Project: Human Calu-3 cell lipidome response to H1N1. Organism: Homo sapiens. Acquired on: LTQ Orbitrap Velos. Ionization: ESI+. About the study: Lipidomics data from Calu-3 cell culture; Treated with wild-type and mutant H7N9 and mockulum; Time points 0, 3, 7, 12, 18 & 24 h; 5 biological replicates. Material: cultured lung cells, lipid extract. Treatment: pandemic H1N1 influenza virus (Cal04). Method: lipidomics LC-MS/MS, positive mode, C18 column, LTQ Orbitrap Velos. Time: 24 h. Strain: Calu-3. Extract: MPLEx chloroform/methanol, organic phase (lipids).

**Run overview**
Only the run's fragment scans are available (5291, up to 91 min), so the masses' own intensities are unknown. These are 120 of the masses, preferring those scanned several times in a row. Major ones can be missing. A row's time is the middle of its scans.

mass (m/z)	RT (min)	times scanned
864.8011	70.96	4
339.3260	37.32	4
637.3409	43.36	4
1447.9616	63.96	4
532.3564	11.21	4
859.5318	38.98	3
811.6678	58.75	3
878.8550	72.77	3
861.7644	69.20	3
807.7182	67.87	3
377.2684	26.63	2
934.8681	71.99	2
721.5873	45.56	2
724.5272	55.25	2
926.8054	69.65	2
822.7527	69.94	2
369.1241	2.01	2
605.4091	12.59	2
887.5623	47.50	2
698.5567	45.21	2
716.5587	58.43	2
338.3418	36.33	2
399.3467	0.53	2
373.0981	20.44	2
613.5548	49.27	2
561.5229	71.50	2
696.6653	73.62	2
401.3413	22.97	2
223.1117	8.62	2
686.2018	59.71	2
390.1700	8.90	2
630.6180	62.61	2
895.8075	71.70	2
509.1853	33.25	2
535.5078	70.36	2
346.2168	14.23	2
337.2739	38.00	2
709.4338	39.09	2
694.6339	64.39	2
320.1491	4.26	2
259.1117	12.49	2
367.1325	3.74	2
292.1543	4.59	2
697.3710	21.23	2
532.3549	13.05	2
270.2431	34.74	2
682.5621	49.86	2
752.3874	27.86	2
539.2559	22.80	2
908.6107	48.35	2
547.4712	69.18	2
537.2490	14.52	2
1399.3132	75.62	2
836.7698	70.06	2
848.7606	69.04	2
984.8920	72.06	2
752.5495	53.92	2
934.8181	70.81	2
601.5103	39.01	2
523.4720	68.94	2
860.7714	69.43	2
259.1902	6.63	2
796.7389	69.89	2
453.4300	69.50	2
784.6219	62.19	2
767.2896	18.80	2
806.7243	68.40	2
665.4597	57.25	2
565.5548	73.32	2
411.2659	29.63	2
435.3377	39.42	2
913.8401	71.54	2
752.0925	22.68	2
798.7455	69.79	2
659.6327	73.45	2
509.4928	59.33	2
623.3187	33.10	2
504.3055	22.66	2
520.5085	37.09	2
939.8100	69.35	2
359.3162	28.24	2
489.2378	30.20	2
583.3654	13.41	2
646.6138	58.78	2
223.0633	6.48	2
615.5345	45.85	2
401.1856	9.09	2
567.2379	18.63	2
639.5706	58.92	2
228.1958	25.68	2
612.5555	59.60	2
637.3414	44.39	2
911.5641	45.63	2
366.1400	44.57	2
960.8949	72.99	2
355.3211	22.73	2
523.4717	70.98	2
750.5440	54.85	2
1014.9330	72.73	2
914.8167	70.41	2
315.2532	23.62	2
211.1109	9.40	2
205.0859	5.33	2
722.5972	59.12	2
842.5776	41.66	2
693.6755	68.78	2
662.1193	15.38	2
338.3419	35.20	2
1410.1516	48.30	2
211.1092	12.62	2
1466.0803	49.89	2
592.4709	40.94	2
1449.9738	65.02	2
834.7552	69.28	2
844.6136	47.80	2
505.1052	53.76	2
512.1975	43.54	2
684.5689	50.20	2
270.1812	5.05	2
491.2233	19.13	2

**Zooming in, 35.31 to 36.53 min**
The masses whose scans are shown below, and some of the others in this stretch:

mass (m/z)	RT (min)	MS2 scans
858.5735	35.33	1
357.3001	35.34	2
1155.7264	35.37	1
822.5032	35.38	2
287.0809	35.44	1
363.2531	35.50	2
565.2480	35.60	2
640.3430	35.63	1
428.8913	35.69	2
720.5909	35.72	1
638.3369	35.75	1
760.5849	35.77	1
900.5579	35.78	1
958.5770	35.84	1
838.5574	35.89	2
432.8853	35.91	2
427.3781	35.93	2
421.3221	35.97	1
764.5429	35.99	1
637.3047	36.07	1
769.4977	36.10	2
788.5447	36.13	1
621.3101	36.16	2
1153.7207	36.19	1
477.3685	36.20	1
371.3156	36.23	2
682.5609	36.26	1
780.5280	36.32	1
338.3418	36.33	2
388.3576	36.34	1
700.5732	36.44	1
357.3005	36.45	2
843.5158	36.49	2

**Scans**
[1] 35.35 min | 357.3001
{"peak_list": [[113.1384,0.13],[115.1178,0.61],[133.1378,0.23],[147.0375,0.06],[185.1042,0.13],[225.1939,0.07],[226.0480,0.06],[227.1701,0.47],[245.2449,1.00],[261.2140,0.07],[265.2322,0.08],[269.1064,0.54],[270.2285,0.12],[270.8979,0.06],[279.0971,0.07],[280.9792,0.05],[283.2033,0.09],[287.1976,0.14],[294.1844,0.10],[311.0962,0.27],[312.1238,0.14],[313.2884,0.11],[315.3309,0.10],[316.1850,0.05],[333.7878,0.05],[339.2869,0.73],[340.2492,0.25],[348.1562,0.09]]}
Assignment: Best ion formula, uncertain: C21H41O4+.

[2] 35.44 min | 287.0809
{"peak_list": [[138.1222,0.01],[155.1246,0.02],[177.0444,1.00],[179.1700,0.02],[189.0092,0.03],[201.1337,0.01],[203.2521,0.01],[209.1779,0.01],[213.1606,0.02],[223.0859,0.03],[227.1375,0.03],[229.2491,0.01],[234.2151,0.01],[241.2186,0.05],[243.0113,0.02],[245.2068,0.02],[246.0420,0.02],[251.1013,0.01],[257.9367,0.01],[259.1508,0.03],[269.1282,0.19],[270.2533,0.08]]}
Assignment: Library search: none. Formula candidates: C18H11N2O2+, score 0.09.

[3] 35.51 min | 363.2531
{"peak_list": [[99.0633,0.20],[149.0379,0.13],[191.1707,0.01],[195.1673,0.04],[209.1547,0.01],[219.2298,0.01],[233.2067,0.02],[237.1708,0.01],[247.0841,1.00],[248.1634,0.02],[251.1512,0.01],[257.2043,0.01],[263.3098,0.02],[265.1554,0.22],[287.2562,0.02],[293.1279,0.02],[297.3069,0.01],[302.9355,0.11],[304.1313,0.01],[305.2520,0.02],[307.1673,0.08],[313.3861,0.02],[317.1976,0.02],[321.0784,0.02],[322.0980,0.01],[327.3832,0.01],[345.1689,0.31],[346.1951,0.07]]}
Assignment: The ion is C22H35O4+. This scan alone may not settle the call. Some main peaks are unassigned, so the spectrum may be mixed.

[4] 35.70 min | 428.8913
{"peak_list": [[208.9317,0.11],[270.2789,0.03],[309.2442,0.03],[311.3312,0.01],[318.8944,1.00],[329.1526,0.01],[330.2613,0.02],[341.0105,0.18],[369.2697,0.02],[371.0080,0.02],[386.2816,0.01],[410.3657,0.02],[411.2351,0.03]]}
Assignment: Likely inorganic or metal-containing ion. Estimated probability 0.80.

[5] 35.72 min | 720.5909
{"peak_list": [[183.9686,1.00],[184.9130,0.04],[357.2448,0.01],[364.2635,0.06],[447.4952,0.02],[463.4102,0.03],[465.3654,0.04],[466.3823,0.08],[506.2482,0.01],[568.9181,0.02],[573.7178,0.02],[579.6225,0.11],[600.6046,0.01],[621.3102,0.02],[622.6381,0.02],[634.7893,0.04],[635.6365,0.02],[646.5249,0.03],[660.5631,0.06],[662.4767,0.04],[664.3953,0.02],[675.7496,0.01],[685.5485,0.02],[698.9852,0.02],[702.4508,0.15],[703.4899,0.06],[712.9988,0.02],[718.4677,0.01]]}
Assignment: Best ion formula, uncertain: C40H83NO7P+. This scan alone may not settle the call. Some main peaks are unassigned, so the spectrum may be mixed.

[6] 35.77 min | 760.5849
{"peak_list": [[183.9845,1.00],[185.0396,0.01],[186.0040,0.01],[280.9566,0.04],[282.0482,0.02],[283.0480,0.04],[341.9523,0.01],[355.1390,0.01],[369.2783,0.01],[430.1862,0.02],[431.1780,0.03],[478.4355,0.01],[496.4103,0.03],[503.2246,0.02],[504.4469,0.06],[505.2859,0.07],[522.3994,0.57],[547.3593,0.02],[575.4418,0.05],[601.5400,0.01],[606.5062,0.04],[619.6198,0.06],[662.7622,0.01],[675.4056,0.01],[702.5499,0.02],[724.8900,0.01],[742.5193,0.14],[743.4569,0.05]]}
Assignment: Best ion formula, uncertain: C42H83NO8P+. This scan alone may not settle the call. Some main peaks are unassigned, so the spectrum may be mixed.

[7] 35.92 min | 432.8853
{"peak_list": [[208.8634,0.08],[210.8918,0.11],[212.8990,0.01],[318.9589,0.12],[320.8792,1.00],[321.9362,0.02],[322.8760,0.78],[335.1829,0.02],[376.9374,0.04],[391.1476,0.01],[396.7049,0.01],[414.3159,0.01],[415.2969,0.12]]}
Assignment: Likely inorganic or metal-containing ion. This scan alone may not settle the call. Estimated probability 0.78.

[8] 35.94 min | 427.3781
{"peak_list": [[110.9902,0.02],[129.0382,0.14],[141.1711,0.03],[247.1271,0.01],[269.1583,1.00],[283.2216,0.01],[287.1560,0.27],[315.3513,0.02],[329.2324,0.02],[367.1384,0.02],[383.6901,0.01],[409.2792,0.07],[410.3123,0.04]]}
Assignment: The ion is C26H51O4+. This scan alone may not settle the call. Some main peaks are unassigned, so the spectrum may be mixed.

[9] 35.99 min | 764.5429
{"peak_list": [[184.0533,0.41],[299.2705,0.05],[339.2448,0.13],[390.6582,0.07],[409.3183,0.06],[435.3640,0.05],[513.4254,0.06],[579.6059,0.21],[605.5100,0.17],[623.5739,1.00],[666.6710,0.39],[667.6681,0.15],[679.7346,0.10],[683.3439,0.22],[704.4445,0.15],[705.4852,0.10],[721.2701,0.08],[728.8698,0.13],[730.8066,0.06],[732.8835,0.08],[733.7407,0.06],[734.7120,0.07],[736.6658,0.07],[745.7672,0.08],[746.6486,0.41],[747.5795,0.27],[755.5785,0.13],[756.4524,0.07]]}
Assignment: Best ion formula, uncertain: C40H79NO10P+.

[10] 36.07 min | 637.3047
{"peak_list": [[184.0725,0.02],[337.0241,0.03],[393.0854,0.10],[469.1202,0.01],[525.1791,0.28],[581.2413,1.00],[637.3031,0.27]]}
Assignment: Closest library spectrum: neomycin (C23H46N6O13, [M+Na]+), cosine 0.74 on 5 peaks; too weak to name it. Formula candidates: C29H49O15+, score 0.56; C27H50NaO15+, score 0.14. Top candidate: [M+H]+ of C29H48O15. Assuming C29H49O15+: fragment formulas: 581.2413 C25H41O15+, 525.1791 C21H33O15+, 393.0854 C11H21O15+. Mass differences fit C4H8 to 581.2413.

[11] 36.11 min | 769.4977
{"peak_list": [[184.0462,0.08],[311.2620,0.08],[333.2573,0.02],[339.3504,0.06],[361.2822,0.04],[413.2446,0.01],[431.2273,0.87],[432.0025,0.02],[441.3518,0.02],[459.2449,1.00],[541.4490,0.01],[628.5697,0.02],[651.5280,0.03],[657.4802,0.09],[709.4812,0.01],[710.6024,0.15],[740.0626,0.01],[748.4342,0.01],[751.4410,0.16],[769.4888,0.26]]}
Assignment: Best ion formula, uncertain: C40H75NaO10P+. This ion alone may not settle the call.

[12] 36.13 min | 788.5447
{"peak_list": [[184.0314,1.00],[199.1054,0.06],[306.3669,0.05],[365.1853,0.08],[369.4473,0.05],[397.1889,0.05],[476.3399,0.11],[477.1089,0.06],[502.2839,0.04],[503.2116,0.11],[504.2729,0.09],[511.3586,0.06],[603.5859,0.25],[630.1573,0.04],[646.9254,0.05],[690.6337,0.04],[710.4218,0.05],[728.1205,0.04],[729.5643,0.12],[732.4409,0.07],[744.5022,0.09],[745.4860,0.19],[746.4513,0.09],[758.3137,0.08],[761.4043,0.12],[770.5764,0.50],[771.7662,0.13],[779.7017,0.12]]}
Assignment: Best ion formula, uncertain: C42H79NO10P+. Estimated probability 0.66. Likely class: Glycerophospholipids.
Annotated peaks: 476.3399 C29H49O3P+• | 504.2729 C24H43NO8P+ | 745.4860 C39H72NO10P+•

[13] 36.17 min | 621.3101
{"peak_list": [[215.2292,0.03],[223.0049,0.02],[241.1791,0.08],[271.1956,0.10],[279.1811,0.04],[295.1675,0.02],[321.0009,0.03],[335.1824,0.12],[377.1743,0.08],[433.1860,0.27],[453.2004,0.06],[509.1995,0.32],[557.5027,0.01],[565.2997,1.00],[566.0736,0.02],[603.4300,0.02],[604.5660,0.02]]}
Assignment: The ion is C33H51O7P2+. This scan alone may not settle the call.

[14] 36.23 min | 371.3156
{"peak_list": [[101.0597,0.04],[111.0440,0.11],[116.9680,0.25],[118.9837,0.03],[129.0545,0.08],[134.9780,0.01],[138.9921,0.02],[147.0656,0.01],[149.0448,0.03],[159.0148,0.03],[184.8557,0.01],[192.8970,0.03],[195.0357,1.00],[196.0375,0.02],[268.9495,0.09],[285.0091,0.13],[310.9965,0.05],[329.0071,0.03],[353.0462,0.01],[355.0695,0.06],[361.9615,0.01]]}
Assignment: The ion is C22H43O4+. Some main peaks are unassigned, so the spectrum may be mixed.

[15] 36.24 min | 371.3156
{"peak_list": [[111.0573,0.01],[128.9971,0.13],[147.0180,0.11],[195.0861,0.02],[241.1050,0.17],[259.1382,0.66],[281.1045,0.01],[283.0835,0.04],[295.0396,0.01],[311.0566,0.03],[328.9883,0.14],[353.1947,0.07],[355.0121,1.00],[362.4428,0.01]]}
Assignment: The ion is C22H43O4+. This scan alone may not settle the call. Some main peaks are unassigned, so the spectrum may be mixed.

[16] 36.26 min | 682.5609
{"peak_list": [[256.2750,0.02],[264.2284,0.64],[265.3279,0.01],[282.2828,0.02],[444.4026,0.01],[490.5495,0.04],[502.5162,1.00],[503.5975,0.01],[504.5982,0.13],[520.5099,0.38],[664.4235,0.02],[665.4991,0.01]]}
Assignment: Likely inorganic or metal-containing ion. This scan alone may not settle the call. Estimated probability 0.78.

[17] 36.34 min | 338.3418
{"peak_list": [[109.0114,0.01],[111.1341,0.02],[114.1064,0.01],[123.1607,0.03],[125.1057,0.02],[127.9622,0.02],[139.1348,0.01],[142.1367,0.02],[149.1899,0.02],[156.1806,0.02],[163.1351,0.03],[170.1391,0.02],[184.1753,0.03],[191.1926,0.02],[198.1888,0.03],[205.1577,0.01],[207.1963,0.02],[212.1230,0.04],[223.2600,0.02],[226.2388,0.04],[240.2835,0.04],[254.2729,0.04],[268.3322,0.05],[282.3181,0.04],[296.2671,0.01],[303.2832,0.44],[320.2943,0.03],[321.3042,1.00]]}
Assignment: Best ion formula, uncertain: C22H44NO+.

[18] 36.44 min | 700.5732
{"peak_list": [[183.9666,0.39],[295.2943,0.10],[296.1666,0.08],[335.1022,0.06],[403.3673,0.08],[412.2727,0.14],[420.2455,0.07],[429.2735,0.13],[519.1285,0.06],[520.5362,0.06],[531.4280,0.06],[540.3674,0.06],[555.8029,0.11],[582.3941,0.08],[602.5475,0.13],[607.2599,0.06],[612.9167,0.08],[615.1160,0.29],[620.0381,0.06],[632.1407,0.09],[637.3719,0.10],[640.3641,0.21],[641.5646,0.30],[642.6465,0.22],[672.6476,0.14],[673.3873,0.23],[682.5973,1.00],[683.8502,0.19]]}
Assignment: The ion is C40H78NO8+. This scan alone may not settle the call. Some main peaks are unassigned, so the spectrum may be mixed.

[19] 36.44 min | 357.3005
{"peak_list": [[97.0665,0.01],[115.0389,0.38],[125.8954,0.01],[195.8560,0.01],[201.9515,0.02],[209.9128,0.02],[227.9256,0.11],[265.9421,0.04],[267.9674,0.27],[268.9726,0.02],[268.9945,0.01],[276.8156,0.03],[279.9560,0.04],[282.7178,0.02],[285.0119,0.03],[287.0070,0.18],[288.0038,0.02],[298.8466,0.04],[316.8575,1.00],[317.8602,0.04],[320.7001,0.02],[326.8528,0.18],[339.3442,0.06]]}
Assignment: Best ion formula, uncertain: C21H41O4+. Some main peaks are unassigned, so the spectrum may be mixed.

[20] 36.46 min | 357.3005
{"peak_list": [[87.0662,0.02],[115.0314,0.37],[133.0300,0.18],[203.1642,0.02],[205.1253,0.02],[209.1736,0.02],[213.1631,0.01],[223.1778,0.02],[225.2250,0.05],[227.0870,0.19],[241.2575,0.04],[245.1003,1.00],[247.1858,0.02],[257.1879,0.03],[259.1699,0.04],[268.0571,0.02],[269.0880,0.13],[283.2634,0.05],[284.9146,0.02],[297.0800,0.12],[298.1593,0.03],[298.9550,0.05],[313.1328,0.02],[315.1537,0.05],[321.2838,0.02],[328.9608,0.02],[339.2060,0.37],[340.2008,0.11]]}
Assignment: Best ion formula, uncertain: C21H41O4+. This scan alone may not settle the call. Some main peaks are unassigned, so the spectrum may be mixed.

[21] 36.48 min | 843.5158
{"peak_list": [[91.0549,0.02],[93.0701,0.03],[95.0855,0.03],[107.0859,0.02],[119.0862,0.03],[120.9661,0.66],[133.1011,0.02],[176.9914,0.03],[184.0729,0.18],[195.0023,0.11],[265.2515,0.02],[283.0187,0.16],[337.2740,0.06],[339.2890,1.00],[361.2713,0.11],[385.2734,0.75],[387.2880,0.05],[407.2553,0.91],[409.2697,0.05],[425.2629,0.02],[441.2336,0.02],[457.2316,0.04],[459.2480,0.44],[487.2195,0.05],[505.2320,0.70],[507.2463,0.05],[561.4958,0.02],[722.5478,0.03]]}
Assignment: C46H77NaO10P+; most likely C46H77O10P as [M+Na]+. No structure assigned. Estimated probability 0.87. Likely class: Glycerophospholipids.
Annotated peaks: 195.0023 C3H9NaO6P+ | 283.0187 C6H13NaO9P+ | 337.2740 C21H37O3+ | 339.2890 C21H39O3+ | 361.2713 C21H38NaO3+ | 385.2734 C25H37O3+ | 487.2195 C25H37NaO6P+ | 507.2463 C25H41NaO7P+

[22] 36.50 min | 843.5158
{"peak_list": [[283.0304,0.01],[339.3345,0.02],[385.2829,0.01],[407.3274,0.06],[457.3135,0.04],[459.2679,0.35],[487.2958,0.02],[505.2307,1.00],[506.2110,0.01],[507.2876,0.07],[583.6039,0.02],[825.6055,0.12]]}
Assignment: Best ion formula, uncertain: C46H77NaO10P+.
Annotated peaks: 505.2307 C25H39NaO7P+ | 507.2876 C28H44O6P+

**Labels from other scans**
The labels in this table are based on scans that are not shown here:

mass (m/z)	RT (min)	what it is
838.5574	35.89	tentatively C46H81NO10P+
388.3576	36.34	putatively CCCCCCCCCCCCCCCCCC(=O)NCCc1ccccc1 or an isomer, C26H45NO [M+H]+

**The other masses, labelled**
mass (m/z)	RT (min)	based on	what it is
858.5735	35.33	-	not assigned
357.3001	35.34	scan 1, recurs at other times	tentatively C21H41O4+ (perhaps background, or a peak's tail)
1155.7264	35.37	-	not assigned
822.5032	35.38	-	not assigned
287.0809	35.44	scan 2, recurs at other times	not assigned (perhaps background, or a peak's tail)
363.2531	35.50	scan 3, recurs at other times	probably C22H35O4+ (the spectrum may be mixed) (perhaps background, or a peak's tail)
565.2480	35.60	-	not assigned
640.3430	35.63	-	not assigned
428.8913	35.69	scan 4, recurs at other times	probably an inorganic or metal-containing ion (perhaps background, or a peak's tail)
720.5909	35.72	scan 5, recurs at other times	tentatively C40H83NO7P+ (the spectrum may be mixed) (perhaps background, or a peak's tail)
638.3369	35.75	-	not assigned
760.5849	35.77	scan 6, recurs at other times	tentatively C42H83NO8P+ (the spectrum may be mixed) (perhaps background, or a peak's tail)
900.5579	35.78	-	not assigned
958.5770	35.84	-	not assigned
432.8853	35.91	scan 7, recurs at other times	probably an inorganic or metal-containing ion (perhaps background, or a peak's tail)
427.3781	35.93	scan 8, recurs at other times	probably C26H51O4+ (the spectrum may be mixed) (perhaps background, or a peak's tail)
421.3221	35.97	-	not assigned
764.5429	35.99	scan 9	tentatively C40H79NO10P+
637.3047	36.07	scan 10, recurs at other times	not assigned (perhaps background, or a peak's tail)
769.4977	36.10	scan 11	tentatively C40H75NaO10P+
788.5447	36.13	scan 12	tentatively C42H79NO10P+
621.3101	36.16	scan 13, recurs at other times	probably C33H51O7P2+ (perhaps background, or a peak's tail)
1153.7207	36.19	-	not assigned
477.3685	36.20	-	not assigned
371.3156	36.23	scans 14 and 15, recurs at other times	probably C22H43O4+ (the spectrum may be mixed) (perhaps background, or a peak's tail)
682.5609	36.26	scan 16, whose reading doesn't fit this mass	not assigned
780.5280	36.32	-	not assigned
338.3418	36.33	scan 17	tentatively C22H44NO+
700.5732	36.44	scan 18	probably C40H78NO8+ (the spectrum may be mixed)
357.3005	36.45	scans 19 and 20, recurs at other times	tentatively C21H41O4+ (the spectrum may be mixed) (perhaps background, or a peak's tail)
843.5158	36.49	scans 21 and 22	probably C46H77O10P [M+Na]+